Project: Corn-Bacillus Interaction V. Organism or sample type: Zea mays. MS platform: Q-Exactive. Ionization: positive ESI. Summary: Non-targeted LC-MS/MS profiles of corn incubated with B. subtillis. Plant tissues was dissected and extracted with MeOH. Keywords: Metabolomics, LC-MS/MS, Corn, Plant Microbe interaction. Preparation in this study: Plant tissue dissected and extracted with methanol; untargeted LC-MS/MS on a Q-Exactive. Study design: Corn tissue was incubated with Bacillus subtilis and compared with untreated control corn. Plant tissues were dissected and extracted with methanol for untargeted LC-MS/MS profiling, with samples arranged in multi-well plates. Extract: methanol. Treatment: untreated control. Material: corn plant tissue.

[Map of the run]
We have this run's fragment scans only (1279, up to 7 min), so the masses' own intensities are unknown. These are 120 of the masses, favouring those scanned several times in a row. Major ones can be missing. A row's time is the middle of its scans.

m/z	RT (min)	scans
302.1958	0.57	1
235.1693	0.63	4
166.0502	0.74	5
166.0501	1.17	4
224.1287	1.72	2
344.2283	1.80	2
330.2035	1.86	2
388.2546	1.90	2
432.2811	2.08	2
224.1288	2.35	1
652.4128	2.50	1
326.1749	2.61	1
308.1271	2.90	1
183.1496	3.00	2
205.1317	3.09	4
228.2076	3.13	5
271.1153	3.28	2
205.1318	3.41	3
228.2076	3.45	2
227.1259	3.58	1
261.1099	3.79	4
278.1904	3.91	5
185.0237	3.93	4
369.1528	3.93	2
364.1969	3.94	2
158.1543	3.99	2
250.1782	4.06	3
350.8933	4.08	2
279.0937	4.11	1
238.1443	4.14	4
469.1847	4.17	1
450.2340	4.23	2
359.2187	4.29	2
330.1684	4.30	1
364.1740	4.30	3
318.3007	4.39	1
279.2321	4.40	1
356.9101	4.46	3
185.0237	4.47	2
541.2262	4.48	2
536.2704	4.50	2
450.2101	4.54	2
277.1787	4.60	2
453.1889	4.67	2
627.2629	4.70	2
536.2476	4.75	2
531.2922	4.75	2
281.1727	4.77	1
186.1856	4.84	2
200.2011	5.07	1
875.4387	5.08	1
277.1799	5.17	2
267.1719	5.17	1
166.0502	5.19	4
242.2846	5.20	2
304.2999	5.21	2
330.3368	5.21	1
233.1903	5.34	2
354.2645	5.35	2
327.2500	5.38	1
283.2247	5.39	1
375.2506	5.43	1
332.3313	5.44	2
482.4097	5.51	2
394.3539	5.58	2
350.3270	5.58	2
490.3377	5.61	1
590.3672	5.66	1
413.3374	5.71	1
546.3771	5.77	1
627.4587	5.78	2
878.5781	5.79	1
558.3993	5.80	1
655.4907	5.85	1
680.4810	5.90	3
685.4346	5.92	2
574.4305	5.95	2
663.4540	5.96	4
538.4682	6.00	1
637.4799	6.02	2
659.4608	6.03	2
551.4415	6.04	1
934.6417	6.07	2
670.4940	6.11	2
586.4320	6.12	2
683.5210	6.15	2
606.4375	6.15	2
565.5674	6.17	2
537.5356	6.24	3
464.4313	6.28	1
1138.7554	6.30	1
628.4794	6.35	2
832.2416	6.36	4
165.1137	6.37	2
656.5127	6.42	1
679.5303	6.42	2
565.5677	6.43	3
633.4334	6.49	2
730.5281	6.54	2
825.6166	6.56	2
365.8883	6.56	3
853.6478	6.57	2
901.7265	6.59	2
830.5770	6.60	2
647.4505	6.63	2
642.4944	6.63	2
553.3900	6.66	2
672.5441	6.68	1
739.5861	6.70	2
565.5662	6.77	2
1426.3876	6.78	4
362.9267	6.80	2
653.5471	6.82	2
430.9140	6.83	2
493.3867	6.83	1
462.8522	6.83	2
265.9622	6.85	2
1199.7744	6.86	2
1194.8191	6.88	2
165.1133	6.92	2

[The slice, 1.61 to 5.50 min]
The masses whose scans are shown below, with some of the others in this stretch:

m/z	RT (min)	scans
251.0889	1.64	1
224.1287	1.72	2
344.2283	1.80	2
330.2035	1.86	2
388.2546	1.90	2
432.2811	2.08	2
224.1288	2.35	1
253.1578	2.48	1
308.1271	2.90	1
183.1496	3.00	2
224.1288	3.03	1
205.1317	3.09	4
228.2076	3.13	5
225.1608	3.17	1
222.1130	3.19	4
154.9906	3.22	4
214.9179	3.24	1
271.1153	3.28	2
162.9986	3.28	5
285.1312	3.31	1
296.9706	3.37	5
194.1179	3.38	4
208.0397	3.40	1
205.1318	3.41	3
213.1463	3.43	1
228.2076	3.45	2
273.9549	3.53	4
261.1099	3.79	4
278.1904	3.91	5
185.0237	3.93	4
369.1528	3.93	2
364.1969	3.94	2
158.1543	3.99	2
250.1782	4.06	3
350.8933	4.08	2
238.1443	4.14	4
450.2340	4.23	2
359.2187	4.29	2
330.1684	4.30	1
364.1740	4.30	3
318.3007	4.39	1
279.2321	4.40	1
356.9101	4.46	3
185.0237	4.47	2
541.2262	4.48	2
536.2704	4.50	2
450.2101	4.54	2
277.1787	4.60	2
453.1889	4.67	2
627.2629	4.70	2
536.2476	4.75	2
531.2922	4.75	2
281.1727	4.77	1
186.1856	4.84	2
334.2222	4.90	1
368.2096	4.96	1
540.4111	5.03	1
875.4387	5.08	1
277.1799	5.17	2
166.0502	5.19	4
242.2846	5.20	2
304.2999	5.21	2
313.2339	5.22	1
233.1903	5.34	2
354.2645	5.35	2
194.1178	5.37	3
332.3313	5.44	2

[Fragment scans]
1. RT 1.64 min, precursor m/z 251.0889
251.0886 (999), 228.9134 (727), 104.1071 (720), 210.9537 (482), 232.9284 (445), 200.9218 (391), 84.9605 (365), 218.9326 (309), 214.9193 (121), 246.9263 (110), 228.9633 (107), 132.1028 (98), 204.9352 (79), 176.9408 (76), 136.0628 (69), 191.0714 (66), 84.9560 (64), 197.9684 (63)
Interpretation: Unassigned.

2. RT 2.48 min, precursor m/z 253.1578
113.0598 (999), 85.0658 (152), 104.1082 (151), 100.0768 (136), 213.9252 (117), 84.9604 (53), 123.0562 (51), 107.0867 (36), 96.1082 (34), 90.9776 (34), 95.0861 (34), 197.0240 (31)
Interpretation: Ranked ion formulas (unconfirmed): C10H25N2O3S+, score 0.37.

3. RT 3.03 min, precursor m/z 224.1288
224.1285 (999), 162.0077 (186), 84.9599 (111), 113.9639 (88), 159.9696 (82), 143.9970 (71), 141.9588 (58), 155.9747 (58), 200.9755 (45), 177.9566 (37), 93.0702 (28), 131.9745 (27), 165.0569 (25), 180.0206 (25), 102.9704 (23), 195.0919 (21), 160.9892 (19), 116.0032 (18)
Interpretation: Best ion formula, uncertain: C12H18NO3+. This spectrum alone may not be enough to confirm it.

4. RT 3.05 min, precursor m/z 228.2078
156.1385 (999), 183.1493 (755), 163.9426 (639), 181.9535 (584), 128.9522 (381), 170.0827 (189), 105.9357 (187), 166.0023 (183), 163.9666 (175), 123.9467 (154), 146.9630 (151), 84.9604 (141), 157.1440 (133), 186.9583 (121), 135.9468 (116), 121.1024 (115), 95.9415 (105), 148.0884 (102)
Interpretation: Best ion formula, uncertain: C12H26N3O+. A better scan would help confirm this.

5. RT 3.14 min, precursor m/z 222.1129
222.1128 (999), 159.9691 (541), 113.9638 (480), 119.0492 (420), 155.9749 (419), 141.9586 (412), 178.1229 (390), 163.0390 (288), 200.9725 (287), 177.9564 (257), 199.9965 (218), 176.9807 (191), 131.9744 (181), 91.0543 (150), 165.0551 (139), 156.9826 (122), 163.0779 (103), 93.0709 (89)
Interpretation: Best ion formula, uncertain: C12H16NO3+. Some main peaks are unassigned, so the spectrum may be mixed.

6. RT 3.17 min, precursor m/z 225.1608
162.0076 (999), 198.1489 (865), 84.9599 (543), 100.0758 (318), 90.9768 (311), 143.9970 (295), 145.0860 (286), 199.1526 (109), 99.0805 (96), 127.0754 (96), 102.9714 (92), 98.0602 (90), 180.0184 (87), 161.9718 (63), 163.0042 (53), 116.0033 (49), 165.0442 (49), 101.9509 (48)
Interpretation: Best ion formula, uncertain: C15H22Na+. Another ion of the same compound would help confirm this. Some main peaks are unassigned, so the spectrum may be mixed.

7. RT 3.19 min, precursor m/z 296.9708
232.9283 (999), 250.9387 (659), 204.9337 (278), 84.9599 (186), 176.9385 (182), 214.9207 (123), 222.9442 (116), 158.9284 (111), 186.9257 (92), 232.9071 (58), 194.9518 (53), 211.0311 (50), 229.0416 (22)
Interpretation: Likely inorganic or metal-containing ion. Confidence 0.80.

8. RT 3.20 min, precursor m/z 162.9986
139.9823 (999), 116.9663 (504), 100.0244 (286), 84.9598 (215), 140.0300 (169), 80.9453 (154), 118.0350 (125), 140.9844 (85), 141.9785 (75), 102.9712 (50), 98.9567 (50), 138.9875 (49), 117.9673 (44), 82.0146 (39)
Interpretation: Likely inorganic or metal-containing ion. Confidence 0.80.

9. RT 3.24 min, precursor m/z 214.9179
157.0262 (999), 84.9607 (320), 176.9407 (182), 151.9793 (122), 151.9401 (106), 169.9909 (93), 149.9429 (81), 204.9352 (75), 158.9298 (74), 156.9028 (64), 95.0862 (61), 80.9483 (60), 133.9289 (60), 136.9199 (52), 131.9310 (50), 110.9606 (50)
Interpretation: Likely inorganic or metal-containing ion. Confidence 0.80.

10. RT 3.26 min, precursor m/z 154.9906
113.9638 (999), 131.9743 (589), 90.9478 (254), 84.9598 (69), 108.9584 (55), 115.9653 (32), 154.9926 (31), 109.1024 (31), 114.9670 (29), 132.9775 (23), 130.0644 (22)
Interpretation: Likely inorganic or metal-containing ion. Confidence 0.80.

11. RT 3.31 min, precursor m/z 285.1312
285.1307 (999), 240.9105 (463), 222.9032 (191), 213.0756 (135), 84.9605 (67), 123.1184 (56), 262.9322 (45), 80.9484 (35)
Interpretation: Likely inorganic or metal-containing ion. Confidence 0.80.

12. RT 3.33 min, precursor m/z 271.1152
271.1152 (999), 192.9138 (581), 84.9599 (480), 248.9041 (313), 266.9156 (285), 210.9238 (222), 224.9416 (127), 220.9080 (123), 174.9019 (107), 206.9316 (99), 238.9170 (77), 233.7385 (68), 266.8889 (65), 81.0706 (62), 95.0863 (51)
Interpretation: Likely inorganic or metal-containing ion. Confidence 0.80.

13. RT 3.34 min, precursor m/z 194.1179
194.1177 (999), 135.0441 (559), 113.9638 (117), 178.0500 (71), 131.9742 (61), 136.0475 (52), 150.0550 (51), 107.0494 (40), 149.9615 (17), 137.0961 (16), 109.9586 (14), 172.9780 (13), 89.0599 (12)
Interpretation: Best ion formula, uncertain: C11H16NO2+. Confidence 0.79.
Peaks: 194.1177 C11H16NO2+ (precursor); 150.0550 C8H8NO2+ (loss of C3H8); 135.0441 C8H7O2+ (loss of C3H9N); 107.0494 C7H7O+ (loss of C4H9NO)

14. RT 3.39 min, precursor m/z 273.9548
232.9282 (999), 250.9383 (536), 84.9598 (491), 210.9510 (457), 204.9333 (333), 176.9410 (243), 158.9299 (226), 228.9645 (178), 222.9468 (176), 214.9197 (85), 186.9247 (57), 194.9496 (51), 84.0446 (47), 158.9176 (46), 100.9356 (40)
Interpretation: Likely inorganic or metal-containing ion. Confidence 0.80.

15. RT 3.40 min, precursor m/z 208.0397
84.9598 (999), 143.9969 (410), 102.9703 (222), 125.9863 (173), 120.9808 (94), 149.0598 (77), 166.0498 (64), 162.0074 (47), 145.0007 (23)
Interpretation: Probably not a sample metabolite as such: calcium adduct ion, CaC7H10N3O2+. Confidence 0.80.

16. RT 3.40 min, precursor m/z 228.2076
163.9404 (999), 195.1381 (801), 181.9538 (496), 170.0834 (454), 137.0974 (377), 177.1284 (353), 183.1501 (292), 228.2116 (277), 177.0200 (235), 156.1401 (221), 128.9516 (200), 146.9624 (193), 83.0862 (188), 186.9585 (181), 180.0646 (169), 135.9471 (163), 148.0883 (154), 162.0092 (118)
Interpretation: Best ion formula, uncertain: C12H26N3O+. This spectrum alone may not be enough to confirm it.

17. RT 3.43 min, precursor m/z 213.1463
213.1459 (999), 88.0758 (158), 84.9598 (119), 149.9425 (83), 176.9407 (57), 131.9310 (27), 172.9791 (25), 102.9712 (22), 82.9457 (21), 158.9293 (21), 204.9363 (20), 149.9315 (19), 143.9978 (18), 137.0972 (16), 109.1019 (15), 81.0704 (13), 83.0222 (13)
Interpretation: No annotation.

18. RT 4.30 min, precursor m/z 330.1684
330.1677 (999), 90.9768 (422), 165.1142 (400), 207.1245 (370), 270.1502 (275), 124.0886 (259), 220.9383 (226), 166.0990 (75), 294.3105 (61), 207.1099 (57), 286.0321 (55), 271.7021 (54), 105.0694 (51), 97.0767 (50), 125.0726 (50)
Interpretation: Unknown.

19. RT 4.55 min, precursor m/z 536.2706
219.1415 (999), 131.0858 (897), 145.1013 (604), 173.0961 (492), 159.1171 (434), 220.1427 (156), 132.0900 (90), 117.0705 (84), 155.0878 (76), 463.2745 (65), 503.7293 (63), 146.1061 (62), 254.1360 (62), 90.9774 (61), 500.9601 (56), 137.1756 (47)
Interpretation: Likely formula C24H38O12 ([M+NH4]+, ion C24H42NO12+). A better scan would help confirm this. Confidence 0.70.
Peaks: 173.0961 C12H13O+; 159.1171 C12H15+; 145.1013 C11H13+; 131.0858 C10H11+; 117.0705 C9H9+

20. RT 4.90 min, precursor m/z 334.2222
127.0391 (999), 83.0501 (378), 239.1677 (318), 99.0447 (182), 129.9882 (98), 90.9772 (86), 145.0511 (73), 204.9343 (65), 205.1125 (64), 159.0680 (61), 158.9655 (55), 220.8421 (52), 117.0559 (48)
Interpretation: Best ion formula, uncertain: C16H32NO6+. This spectrum alone may not be enough to confirm it. Confidence 0.73.
Peaks: 127.0391 C6H7O3+; 99.0447 C5H7O2+; 83.0501 C5H7O+

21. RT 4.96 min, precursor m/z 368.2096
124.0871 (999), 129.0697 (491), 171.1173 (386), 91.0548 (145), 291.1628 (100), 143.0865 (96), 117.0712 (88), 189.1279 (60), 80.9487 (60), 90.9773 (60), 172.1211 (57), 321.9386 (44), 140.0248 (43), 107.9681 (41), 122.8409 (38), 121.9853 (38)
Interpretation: Best ion formula, uncertain: C19H30NO6+. Another ion of the same compound would help confirm this. Confidence 0.57.
Peaks: 189.1279 C13H17O+; 171.1173 C13H15+; 143.0865 C11H11+; 129.0697 C10H9+; 91.0548 C7H7+

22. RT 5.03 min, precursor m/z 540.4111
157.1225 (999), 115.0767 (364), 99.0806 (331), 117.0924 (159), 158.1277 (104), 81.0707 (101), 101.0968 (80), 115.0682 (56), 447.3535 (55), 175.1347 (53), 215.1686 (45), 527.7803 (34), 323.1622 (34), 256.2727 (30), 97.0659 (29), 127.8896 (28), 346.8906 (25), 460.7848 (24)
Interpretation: Unassigned.

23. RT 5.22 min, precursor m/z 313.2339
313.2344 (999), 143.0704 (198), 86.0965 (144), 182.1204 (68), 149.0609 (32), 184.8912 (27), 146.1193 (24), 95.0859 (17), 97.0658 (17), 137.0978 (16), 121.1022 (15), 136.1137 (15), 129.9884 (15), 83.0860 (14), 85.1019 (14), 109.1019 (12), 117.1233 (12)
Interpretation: Unknown.

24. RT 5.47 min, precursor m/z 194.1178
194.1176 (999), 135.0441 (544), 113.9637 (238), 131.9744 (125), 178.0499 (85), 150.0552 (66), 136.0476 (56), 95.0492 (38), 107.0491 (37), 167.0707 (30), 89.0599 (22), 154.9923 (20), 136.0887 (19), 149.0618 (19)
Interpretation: Likely formula C11H15NO2 ([M+H]+, ion C11H16NO2+). Confidence 0.73.
Peaks: 194.1176 C11H16NO2+ (precursor); 150.0552 C8H8NO2+ (loss of C3H8); 135.0441 C8H7O2+ (loss of C3H9N); 107.0491 C7H7O+ (loss of C4H9NO); 95.0492 C6H7O+ (loss of C5H9NO)

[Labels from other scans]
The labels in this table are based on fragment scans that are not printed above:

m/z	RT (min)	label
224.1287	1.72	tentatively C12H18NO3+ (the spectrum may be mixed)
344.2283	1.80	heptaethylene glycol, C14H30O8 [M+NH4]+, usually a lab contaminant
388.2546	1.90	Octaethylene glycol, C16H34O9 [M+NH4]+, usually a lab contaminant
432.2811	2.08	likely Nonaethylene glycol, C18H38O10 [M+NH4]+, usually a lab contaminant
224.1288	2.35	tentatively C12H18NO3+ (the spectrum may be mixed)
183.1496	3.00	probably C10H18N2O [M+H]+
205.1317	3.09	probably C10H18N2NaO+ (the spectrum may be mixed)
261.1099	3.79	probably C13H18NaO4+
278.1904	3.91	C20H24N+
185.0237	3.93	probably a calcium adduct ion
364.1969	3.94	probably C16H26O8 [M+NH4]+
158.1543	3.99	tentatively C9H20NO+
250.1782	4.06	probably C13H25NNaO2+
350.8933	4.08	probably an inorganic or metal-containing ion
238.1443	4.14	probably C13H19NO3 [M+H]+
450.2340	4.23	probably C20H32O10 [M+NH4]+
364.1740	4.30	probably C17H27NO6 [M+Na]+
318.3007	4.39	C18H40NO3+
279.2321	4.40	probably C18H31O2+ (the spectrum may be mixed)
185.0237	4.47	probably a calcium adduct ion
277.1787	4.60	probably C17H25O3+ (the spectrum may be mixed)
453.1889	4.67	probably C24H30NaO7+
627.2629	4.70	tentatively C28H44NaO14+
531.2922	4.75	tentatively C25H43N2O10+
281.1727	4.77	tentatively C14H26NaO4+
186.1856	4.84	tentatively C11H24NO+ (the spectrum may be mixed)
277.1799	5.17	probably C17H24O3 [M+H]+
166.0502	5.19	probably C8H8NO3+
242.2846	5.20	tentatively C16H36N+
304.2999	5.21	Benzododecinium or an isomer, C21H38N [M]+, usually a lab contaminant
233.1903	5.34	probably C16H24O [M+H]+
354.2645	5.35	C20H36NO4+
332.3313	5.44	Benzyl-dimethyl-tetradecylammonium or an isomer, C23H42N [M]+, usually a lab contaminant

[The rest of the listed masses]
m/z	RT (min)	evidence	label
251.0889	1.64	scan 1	no label
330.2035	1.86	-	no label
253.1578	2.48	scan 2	no label
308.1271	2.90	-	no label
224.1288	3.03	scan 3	tentatively C12H18NO3+
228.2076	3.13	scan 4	tentatively C12H26N3O+
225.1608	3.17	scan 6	tentatively C15H22Na+ (the spectrum may be mixed)
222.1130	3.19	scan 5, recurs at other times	tentatively C12H16NO3+ (the spectrum may be mixed) (perhaps background, or a peak's tail)
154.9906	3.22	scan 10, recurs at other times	probably an inorganic or metal-containing ion (perhaps background, or a peak's tail)
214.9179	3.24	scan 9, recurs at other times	probably an inorganic or metal-containing ion (perhaps background, or a peak's tail)
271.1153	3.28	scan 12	probably an inorganic or metal-containing ion
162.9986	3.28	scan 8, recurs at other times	probably an inorganic or metal-containing ion (perhaps background, or a peak's tail)
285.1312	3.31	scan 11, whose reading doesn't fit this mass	no label
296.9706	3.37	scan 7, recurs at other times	probably an inorganic or metal-containing ion (perhaps background, or a peak's tail)
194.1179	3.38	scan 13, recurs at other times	tentatively C11H16NO2+ (perhaps background, or a peak's tail)
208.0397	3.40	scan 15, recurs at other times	probably a calcium adduct ion (perhaps background, or a peak's tail)
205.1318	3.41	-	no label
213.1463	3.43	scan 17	no label
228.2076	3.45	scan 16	tentatively C12H26N3O+
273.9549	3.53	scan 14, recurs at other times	probably an inorganic or metal-containing ion (perhaps background, or a peak's tail)
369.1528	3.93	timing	probably [M+Na]+ of the molecule that gives 364.1969 (C16H26O8)
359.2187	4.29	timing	probably [M+NH4]+ of the molecule that gives 364.1740 (C17H27NO6)
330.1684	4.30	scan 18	no label
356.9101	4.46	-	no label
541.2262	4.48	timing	probably [M+Na]+ of the molecule that gives 536.2704 (C24H38O12)
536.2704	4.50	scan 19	probably C24H38O12 [M+NH4]+
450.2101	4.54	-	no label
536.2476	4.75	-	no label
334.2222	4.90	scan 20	tentatively C16H32NO6+
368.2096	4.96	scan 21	tentatively C19H30NO6+
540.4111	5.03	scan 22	no label
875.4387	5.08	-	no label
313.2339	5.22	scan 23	no label
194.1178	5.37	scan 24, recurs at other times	probably C11H15NO2 [M+H]+ (perhaps background, or a peak's tail)

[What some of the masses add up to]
- At 3.94 min, 2 masses probably come from one molecule, C16H26O8: 364.1969 [M+NH4]+ and 369.1528 [M+Na]+.
- At 4.30 min, 2 masses probably come from one molecule, C17H27NO6: 364.1740 [M+Na]+ and 359.2187 [M+NH4]+.
- At 4.50 min, 2 masses probably come from one molecule, C24H38O12: 536.2704 [M+NH4]+ and 541.2262 [M+Na]+.